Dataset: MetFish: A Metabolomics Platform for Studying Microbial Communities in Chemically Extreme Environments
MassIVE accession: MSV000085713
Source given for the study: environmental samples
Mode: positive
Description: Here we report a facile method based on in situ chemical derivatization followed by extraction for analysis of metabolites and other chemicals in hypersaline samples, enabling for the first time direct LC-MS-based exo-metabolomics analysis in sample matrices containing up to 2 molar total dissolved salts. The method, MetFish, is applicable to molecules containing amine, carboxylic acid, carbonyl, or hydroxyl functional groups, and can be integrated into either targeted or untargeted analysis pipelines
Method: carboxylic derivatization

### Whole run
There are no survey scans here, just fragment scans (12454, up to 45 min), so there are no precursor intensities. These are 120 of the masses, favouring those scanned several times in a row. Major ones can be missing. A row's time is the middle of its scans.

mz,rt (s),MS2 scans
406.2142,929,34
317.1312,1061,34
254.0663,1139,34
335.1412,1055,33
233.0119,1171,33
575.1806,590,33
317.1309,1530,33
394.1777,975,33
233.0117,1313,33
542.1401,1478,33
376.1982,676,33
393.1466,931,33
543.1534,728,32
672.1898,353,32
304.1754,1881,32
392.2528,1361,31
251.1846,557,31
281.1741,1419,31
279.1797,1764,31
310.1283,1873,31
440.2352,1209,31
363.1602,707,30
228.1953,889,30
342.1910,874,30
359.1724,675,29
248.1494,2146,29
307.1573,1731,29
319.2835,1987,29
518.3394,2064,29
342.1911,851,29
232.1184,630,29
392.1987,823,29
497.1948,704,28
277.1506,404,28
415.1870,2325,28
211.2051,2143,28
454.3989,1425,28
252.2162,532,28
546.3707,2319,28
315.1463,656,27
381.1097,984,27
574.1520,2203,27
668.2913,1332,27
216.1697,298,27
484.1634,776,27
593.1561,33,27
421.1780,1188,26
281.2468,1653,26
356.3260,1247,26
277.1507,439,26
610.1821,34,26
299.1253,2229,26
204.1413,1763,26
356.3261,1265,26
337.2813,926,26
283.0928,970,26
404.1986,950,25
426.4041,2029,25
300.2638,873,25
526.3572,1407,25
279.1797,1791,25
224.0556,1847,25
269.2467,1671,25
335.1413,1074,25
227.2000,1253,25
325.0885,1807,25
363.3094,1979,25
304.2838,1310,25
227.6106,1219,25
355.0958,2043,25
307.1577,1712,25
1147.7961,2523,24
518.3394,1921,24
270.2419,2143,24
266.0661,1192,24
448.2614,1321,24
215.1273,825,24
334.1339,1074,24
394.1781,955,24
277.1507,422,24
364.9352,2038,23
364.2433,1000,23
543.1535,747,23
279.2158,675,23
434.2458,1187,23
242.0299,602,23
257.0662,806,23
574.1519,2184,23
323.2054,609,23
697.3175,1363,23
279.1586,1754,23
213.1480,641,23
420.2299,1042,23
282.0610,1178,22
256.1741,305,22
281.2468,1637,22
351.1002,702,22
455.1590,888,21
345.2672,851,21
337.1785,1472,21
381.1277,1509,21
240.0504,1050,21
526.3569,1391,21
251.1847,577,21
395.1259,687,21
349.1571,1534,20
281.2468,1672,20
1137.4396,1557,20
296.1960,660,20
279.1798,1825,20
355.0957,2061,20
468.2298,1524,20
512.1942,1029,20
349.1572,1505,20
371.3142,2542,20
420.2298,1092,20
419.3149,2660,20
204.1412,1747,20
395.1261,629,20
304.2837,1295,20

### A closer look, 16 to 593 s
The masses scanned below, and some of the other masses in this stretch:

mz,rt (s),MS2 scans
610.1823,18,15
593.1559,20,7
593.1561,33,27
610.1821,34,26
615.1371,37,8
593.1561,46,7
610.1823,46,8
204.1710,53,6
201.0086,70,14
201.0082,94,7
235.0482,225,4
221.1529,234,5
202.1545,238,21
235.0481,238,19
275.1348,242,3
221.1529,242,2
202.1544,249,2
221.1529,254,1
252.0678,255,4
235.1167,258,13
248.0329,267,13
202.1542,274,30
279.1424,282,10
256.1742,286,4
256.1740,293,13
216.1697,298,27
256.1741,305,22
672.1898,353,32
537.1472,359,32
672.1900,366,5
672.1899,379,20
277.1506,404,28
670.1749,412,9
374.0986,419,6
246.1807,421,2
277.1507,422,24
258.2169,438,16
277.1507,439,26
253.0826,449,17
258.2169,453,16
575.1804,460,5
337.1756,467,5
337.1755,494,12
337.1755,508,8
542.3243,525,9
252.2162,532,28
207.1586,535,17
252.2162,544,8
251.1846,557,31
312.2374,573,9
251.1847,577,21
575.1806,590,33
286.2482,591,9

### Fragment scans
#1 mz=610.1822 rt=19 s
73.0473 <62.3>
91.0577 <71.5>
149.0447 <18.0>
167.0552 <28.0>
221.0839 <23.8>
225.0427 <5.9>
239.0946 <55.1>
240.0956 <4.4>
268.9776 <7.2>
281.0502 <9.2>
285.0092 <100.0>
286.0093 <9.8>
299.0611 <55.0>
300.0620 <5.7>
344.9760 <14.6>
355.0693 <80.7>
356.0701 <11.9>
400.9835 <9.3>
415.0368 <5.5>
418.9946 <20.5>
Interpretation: Reads as siloxane background ion.

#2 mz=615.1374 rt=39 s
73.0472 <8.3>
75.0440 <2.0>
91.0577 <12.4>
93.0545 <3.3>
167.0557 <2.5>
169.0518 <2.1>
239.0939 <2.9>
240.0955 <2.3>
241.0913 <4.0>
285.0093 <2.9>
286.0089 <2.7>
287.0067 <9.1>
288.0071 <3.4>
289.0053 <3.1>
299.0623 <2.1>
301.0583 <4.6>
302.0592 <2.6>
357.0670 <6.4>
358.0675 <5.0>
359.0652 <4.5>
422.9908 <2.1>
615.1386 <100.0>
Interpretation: Small ions: 169.0518 C9H5N4+, 93.0545 C3H9O3+, 75.0440 C3H7O2+.

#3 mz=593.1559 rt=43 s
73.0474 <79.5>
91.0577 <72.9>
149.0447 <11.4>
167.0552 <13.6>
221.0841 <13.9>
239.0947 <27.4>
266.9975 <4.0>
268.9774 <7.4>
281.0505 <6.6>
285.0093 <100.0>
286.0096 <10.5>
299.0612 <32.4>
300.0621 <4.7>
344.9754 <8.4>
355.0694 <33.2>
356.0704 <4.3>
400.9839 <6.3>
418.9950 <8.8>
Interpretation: Reads as siloxane background ion.

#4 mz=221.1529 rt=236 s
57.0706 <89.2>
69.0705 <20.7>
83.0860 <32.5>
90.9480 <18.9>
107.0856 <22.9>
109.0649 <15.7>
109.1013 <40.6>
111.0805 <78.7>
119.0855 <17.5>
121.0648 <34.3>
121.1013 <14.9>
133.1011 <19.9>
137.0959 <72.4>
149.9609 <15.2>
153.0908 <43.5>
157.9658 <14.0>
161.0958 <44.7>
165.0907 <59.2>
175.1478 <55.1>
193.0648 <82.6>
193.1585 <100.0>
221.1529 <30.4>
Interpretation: The ion is C14H21O2+.
Peak assignments:
- 221.1529 = C14H21O2+ (precursor)
- 193.1585 = C13H21O+ loss of CO
- 175.1478 = C13H19+ loss of CH2O2
- 165.0907 = C10H13O2+ loss of C4H8
- 161.0958 = C11H13O+ loss of C3H8O
- 153.0908 = C9H13O2+ loss of C5H8
- 137.0959 = C9H13O+ loss of C5H8O
- 133.1011 = C10H13+ loss of C4H8O2
- 121.1013 = C9H13+ loss of C5H8O2
- 121.0648 = C8H9O+ loss of C6H12O
- 119.0855 = C9H11+ loss of C5H10O2
- 111.0805 = C7H11O+ loss of C7H10O
- 109.1013 = C8H13+ loss of C6H8O2
- 109.0649 = C7H9O+ loss of C7H12O
- 107.0856 = C8H11+ loss of C6H10O2
- 83.0860 = C6H11+ loss of C8H10O2
- 69.0705 = C5H9+ loss of C9H12O2
- 57.0706 = C4H9+ loss of C10H12O2

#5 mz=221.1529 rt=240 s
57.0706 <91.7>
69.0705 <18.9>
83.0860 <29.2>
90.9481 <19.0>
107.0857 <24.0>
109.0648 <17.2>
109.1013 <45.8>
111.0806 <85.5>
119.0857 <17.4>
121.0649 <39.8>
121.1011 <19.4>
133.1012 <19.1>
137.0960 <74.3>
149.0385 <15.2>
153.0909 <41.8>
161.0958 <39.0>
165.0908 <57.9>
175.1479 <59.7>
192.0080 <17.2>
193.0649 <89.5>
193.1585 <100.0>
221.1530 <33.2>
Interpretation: The ion is C14H21O2+.
Peak assignments:
- 221.1530 = C14H21O2+ (precursor)
- 193.1585 = C13H21O+ loss of CO
- 175.1479 = C13H19+ loss of CH2O2
- 165.0908 = C10H13O2+ loss of C4H8
- 161.0958 = C11H13O+ loss of C3H8O
- 153.0909 = C9H13O2+ loss of C5H8
- 137.0960 = C9H13O+ loss of C5H8O
- 133.1012 = C10H13+ loss of C4H8O2
- 121.1011 = C9H13+ loss of C5H8O2
- 121.0649 = C8H9O+ loss of C6H12O
- 119.0857 = C9H11+ loss of C5H10O2
- 111.0806 = C7H11O+ loss of C7H10O
- 109.1013 = C8H13+ loss of C6H8O2
- 109.0648 = C7H9O+ loss of C7H12O
- 107.0857 = C8H11+ loss of C6H10O2
- 83.0860 = C6H11+ loss of C8H10O2
- 69.0705 = C5H9+ loss of C9H12O2
- 57.0706 = C4H9+ loss of C10H12O2

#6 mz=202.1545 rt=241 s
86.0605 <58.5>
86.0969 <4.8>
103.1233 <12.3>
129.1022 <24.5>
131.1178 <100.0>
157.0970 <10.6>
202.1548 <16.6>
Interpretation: Likely formula C9H19N3O2 ([M+H]+, ion C9H20N3O2+).
Candidates for C9H19N3O2 [M+H]+, with the chance of each:
- N-[3-(dimethylamino)propyl]-N-(ethylcarbamoyl)formamide, CCNC(=O)N(C=O)CCCN(C)C 0.25
- none of these 0.75
Peak assignments:
- 202.1548 = C9H20N3O2+ (precursor)
- 157.0970 = C7H13N2O2+ loss of C2H7N
- 131.1178 = C6H15N2O+ loss of C3H5NO
- 129.1022 = C6H13N2O+ loss of C3H7NO
- 103.1233 = C5H15N2+ loss of C4H5NO2
- 86.0969 = C5H12N+ loss of C4H8N2O2
- 86.0605 = C4H8NO+ loss of C5H12N2O

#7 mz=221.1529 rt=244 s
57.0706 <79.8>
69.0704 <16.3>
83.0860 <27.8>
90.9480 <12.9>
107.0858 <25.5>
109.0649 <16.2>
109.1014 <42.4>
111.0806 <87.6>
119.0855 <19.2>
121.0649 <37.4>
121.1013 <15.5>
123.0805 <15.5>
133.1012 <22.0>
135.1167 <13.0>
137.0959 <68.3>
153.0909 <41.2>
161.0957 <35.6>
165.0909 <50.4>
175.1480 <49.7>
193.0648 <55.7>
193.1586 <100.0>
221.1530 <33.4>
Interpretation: The ion is C14H21O2+.
Peak assignments:
- 221.1530 = C14H21O2+ (precursor)
- 193.1586 = C13H21O+ loss of CO
- 175.1480 = C13H19+ loss of CH2O2
- 165.0909 = C10H13O2+ loss of C4H8
- 161.0957 = C11H13O+ loss of C3H8O
- 153.0909 = C9H13O2+ loss of C5H8
- 137.0959 = C9H13O+ loss of C5H8O
- 135.1167 = C10H15+ loss of C4H6O2
- 133.1012 = C10H13+ loss of C4H8O2
- 123.0805 = C8H11O+ loss of C6H10O
- 121.1013 = C9H13+ loss of C5H8O2
- 121.0649 = C8H9O+ loss of C6H12O
- 119.0855 = C9H11+ loss of C5H10O2
- 111.0806 = C7H11O+ loss of C7H10O
- 109.1014 = C8H13+ loss of C6H8O2
- 109.0649 = C7H9O+ loss of C7H12O
- 107.0858 = C8H11+ loss of C6H10O2
- 83.0860 = C6H11+ loss of C8H10O2
- 69.0704 = C5H9+ loss of C9H12O2
- 57.0706 = C4H9+ loss of C10H12O2

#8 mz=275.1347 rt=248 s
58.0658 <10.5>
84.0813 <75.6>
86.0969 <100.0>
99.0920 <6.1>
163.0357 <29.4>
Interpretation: Small ions: 99.0920 C5H11N2+, 86.0969 C5H12N+, 84.0813 C5H10N+. Commonly read as 86.0969 (leucine or isoleucine immonium), 84.0813 (lysine or pipecolate immonium), though other structures fit.

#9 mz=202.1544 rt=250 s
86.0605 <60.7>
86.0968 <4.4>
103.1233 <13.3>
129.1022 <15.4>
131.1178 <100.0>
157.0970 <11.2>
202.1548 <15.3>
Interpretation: Likely formula C9H19N3O2 ([M+H]+, ion C9H20N3O2+).
Candidates for C9H19N3O2 [M+H]+, with the chance of each:
- N-[3-(dimethylamino)propyl]-N-(ethylcarbamoyl)formamide, CCNC(=O)N(C=O)CCCN(C)C 0.25
- none of these 0.75
Peak assignments:
- 202.1548 = C9H20N3O2+ (precursor)
- 157.0970 = C7H13N2O2+ loss of C2H7N
- 131.1178 = C6H15N2O+ loss of C3H5NO
- 129.1022 = C6H13N2O+ loss of C3H7NO
- 103.1233 = C5H15N2+ loss of C4H5NO2
- 86.0968 = C5H12N+ loss of C4H8N2O2
- 86.0605 = C4H8NO+ loss of C5H12N2O

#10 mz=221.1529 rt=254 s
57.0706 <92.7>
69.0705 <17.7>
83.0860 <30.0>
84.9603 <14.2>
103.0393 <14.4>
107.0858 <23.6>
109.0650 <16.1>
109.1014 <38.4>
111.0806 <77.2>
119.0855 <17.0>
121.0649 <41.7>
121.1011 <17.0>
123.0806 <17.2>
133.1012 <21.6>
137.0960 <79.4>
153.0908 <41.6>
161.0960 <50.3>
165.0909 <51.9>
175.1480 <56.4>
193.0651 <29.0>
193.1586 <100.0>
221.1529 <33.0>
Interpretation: The ion is C14H21O2+.
Peak assignments:
- 221.1529 = C14H21O2+ (precursor)
- 193.1586 = C13H21O+ loss of CO
- 175.1480 = C13H19+ loss of CH2O2
- 165.0909 = C10H13O2+ loss of C4H8
- 161.0960 = C11H13O+ loss of C3H8O
- 153.0908 = C9H13O2+ loss of C5H8
- 137.0960 = C9H13O+ loss of C5H8O
- 133.1012 = C10H13+ loss of C4H8O2
- 123.0806 = C8H11O+ loss of C6H10O
- 121.1011 = C9H13+ loss of C5H8O2
- 121.0649 = C8H9O+ loss of C6H12O
- 119.0855 = C9H11+ loss of C5H10O2
- 111.0806 = C7H11O+ loss of C7H10O
- 109.1014 = C8H13+ loss of C6H8O2
- 109.0650 = C7H9O+ loss of C7H12O
- 107.0858 = C8H11+ loss of C6H10O2
- 83.0860 = C6H11+ loss of C8H10O2
- 69.0705 = C5H9+ loss of C9H12O2
- 57.0706 = C4H9+ loss of C10H12O2

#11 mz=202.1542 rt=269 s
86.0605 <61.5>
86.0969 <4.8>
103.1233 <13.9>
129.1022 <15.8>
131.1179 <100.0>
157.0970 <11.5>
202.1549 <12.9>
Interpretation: Likely formula C9H19N3O2 ([M+H]+, ion C9H20N3O2+).
Candidates for C9H19N3O2 [M+H]+, with the chance of each:
- N-[3-(dimethylamino)propyl]-N-(ethylcarbamoyl)formamide, CCNC(=O)N(C=O)CCCN(C)C 0.25
- none of these 0.75
Peak assignments:
- 202.1549 = C9H20N3O2+ (precursor)
- 157.0970 = C7H13N2O2+ loss of C2H7N
- 131.1179 = C6H15N2O+ loss of C3H5NO
- 129.1022 = C6H13N2O+ loss of C3H7NO
- 103.1233 = C5H15N2+ loss of C4H5NO2
- 86.0969 = C5H12N+ loss of C4H8N2O2
- 86.0605 = C4H8NO+ loss of C5H12N2O

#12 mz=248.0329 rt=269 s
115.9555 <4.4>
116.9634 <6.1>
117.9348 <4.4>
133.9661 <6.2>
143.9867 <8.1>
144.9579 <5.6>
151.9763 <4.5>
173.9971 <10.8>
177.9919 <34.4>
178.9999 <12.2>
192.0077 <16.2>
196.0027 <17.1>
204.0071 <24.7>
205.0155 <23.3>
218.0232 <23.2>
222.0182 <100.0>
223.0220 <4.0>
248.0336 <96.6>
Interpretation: Formula C7H9N3O5S ([M+H]+), rings plus double bonds: 5. No structure assigned.
Peak assignments:
- 248.0336 = C7H10N3O5S+ (precursor)
- 222.0182 = C5H8N3O5S+ loss of C2H2
- 218.0232 = C6H8N3O4S+ loss of CH2O
- 205.0155 = C5H7N3O4S+•
- 204.0071 = C5H6N3O4S+ loss of C2H4O
- 196.0027 = C3H6N3O5S+ loss of C4H4
- 192.0077 = C4H6N3O4S+ loss of C3H4O
- 177.9919 = C3H4N3O4S+ loss of C4H6O
- 173.9971 = C4H4N3O3S+ loss of C3H6O2
- 143.9867 = C3H2N3O2S+ loss of C4H8O3
- 116.9634 = C3HO3S+ loss of C4H9N3O2

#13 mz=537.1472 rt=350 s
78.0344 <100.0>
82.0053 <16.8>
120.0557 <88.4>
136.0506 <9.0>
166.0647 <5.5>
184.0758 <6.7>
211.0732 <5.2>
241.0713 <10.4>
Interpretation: Ion formula probably C24H17N12O4+.
Candidates for C12H8N6O2 [2M+H]+, with the chance of each:
- O=[N+]([O-])c1ccccc1N=Nn1nnc2ccccc21 (in silico) 0.13
- 5-(benzotriazol-1-yloxy)-2H-benzotriazol-4-ol, Oc1c(On2nnc3ccccc32)ccc2n[nH]nc12 0.12
- none of these 0.75
Peak assignments:
- 241.0713 = C10H7N7O+•
- 211.0732 = C10H7N6+
- 184.0758 = C12H10NO+
- 166.0647 = C12H8N+
- 136.0506 = C6H6N3O+
- 120.0557 = C6H6N3+
- 82.0053 = C4H2O2+•
- 78.0344 = C5H4N+

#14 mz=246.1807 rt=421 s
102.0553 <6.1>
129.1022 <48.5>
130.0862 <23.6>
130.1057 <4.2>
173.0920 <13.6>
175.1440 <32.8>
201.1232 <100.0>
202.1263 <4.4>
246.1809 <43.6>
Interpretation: Ion formula probably C11H24N3O3+.
Peak assignments:
- 246.1809 = C11H24N3O3+ (precursor)
- 201.1232 = C9H17N2O3+ loss of C2H7N
- 175.1440 = C8H19N2O2+ loss of C3H5NO
- 173.0920 = C7H13N2O3+ loss of C4H11N
- 130.0862 = C6H12NO2+ loss of C5H12N2O
- 129.1022 = C6H13N2O+ loss of C5H11NO2
- 102.0553 = C4H8NO2+ loss of C7H16N2O

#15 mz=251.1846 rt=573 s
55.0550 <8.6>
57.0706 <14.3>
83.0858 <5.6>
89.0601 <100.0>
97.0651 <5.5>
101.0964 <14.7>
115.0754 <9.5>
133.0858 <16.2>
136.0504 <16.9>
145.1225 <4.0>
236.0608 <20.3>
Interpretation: Tentative: Tetraethyleneglycol monobutyl ether (C12H26O5, [M+H]+), CCCCOCCOCCOCCOCCO, or a close isomer.
Peak assignments:
- 145.1225 = C8H17O2+ loss of C4H10O3
- 133.0858 = C6H13O3+ loss of C6H14O2
- 101.0964 = C6H13O+ loss of C6H14O4
- 89.0601 = C4H9O2+ loss of C8H18O3
- 83.0858 = C6H11+
- 57.0706 = C4H9+ loss of C8H18O5
- 55.0550 = C4H7+

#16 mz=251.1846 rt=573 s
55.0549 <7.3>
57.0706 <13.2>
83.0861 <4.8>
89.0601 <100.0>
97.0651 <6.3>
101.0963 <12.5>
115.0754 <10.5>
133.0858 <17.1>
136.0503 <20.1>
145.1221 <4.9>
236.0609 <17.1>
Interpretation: Tentative: Tetraethyleneglycol monobutyl ether (C12H26O5, [M+H]+), CCCCOCCOCCOCCOCCO, or a close isomer.
Peak assignments:
- 145.1221 = C8H17O2+ loss of C4H10O3
- 133.0858 = C6H13O3+ loss of C6H14O2
- 101.0963 = C6H13O+ loss of C6H14O4
- 89.0601 = C4H9O2+ loss of C8H18O3
- 83.0861 = C6H11+
- 57.0706 = C4H9+ loss of C8H18O5
- 55.0549 = C4H7+

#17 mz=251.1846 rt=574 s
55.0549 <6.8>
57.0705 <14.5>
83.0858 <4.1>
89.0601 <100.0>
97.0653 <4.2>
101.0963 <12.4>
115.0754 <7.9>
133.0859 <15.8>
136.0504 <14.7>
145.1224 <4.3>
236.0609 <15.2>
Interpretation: Level 3: C12H26O5 | [M+H]+ | Tetraethyleneglycol monobutyl ether or isomer | CCCCOCCOCCOCCOCCO.
Peak assignments:
- 145.1224 = C8H17O2+ loss of C4H10O3
- 133.0859 = C6H13O3+ loss of C6H14O2
- 101.0963 = C6H13O+ loss of C6H14O4
- 89.0601 = C4H9O2+ loss of C8H18O3
- 83.0858 = C6H11+
- 57.0705 = C4H9+ loss of C8H18O5
- 55.0549 = C4H7+

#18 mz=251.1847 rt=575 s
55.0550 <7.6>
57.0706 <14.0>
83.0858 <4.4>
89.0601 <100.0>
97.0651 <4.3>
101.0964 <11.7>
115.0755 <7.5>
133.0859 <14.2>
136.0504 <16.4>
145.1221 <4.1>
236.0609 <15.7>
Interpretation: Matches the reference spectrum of Tetraethyleneglycol monobutyl ether. Formula C12H26O5, ion [M+H]+, structure C(COCCOCCCC)OCCOCCO. Regioisomers cannot be ruled out by MS2.
Peak assignments:
- 145.1221 = C8H17O2+ loss of C4H10O3
- 133.0859 = C6H13O3+ loss of C6H14O2
- 101.0964 = C6H13O+ loss of C6H14O4
- 89.0601 = C4H9O2+ loss of C8H18O3
- 83.0858 = C6H11+
- 57.0706 = C4H9+ loss of C8H18O5
- 55.0550 = C4H7+

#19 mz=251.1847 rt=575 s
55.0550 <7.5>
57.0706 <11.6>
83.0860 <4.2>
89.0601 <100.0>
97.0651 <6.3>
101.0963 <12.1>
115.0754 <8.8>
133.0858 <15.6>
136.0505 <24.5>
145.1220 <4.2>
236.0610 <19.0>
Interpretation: Level 3: C12H26O5 | [M+H]+ | Tetraethyleneglycol monobutyl ether or isomer | CCCCOCCOCCOCCOCCO.
Peak assignments:
- 145.1220 = C8H17O2+ loss of C4H10O3
- 133.0858 = C6H13O3+ loss of C6H14O2
- 101.0963 = C6H13O+ loss of C6H14O4
- 89.0601 = C4H9O2+ loss of C8H18O3
- 83.0860 = C6H11+
- 57.0706 = C4H9+ loss of C8H18O5
- 55.0550 = C4H7+

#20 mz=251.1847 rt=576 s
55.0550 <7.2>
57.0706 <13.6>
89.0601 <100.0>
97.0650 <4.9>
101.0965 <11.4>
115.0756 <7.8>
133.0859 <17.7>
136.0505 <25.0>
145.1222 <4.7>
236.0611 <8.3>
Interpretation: Formula C12H26O5, ion [M+H]+. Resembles Tetraethyleneglycol monobutyl ether (CCCCOCCOCCOCCOCCO) but not peak for peak; possibly an isomer.
Peak assignments:
- 145.1222 = C8H17O2+ loss of C4H10O3
- 133.0859 = C6H13O3+ loss of C6H14O2
- 101.0965 = C6H13O+ loss of C6H14O4
- 89.0601 = C4H9O2+ loss of C8H18O3
- 57.0706 = C4H9+ loss of C8H18O5
- 55.0550 = C4H7+

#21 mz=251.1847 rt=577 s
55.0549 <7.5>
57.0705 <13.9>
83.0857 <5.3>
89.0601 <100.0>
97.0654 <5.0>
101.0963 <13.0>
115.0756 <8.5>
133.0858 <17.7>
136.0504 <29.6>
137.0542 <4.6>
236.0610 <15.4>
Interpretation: [M+H]+ of C12H26O5. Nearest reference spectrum Tetraethyleneglycol monobutyl ether, CCCCOCCOCCOCCOCCO; the fit is partial, so an isomer is as likely.
Peak assignments:
- 133.0858 = C6H13O3+ loss of C6H14O2
- 101.0963 = C6H13O+ loss of C6H14O4
- 89.0601 = C4H9O2+ loss of C8H18O3
- 83.0857 = C6H11+
- 57.0705 = C4H9+ loss of C8H18O5
- 55.0549 = C4H7+

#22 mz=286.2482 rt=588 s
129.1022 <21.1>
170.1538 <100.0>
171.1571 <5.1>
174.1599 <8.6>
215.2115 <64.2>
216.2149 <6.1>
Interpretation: The ion is C15H32N3O2+.
Peak assignments:
- 215.2115 = C12H27N2O+ loss of C3H5NO
- 174.1599 = C8H20N3O+ loss of C7H12O
- 170.1538 = C10H20NO+ loss of C5H12N2O
- 129.1022 = C6H13N2O+ loss of C9H19NO

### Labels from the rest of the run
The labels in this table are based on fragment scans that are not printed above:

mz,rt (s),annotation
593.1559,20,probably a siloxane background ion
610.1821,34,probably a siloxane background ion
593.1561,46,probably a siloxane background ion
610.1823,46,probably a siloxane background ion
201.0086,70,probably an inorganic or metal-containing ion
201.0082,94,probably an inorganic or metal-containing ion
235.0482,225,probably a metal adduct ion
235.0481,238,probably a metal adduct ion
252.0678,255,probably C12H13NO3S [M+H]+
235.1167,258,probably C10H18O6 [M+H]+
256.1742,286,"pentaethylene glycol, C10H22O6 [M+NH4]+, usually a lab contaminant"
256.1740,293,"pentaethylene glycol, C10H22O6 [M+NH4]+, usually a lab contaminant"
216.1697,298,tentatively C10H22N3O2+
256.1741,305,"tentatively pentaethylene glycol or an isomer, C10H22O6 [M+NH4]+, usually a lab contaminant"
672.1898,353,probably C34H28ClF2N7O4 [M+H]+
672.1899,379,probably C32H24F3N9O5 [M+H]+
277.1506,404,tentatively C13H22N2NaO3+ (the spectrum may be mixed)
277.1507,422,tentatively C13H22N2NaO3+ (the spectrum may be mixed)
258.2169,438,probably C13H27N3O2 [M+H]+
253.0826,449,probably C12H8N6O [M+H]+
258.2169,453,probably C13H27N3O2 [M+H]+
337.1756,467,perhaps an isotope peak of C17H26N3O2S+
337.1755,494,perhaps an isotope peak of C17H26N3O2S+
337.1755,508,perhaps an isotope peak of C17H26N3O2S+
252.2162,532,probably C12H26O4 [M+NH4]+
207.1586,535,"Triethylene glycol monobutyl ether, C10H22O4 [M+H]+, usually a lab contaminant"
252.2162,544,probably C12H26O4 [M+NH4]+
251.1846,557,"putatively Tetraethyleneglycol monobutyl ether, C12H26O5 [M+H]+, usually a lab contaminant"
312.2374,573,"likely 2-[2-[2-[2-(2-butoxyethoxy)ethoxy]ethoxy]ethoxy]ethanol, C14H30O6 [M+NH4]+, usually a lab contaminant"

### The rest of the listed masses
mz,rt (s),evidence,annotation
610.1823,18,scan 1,probably a siloxane background ion
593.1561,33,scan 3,probably a siloxane background ion
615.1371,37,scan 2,not assigned
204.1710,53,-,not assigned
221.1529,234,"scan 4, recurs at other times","C14H21O2+ (perhaps background, or a peak's tail)"
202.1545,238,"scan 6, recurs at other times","probably C9H19N3O2 [M+H]+ (perhaps background, or a peak's tail)"
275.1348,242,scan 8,not assigned
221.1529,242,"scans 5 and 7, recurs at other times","C14H21O2+ (perhaps background, or a peak's tail)"
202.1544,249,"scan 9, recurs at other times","probably C9H19N3O2 [M+H]+ (perhaps background, or a peak's tail)"
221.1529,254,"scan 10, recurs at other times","C14H21O2+ (perhaps background, or a peak's tail)"
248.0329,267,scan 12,probably C7H9N3O5S [M+H]+
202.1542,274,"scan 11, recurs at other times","probably C9H19N3O2 [M+H]+ (perhaps background, or a peak's tail)"
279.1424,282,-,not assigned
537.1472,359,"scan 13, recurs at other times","tentatively C24H17N12O4+ (perhaps background, or a peak's tail)"
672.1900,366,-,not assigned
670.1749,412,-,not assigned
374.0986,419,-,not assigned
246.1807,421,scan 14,tentatively C11H24N3O3+
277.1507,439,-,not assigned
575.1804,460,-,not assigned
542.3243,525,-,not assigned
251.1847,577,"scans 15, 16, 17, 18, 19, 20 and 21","putatively Tetraethyleneglycol monobutyl ether, C12H26O5 [M+H]+, usually a lab contaminant"
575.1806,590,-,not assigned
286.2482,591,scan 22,C15H32N3O2+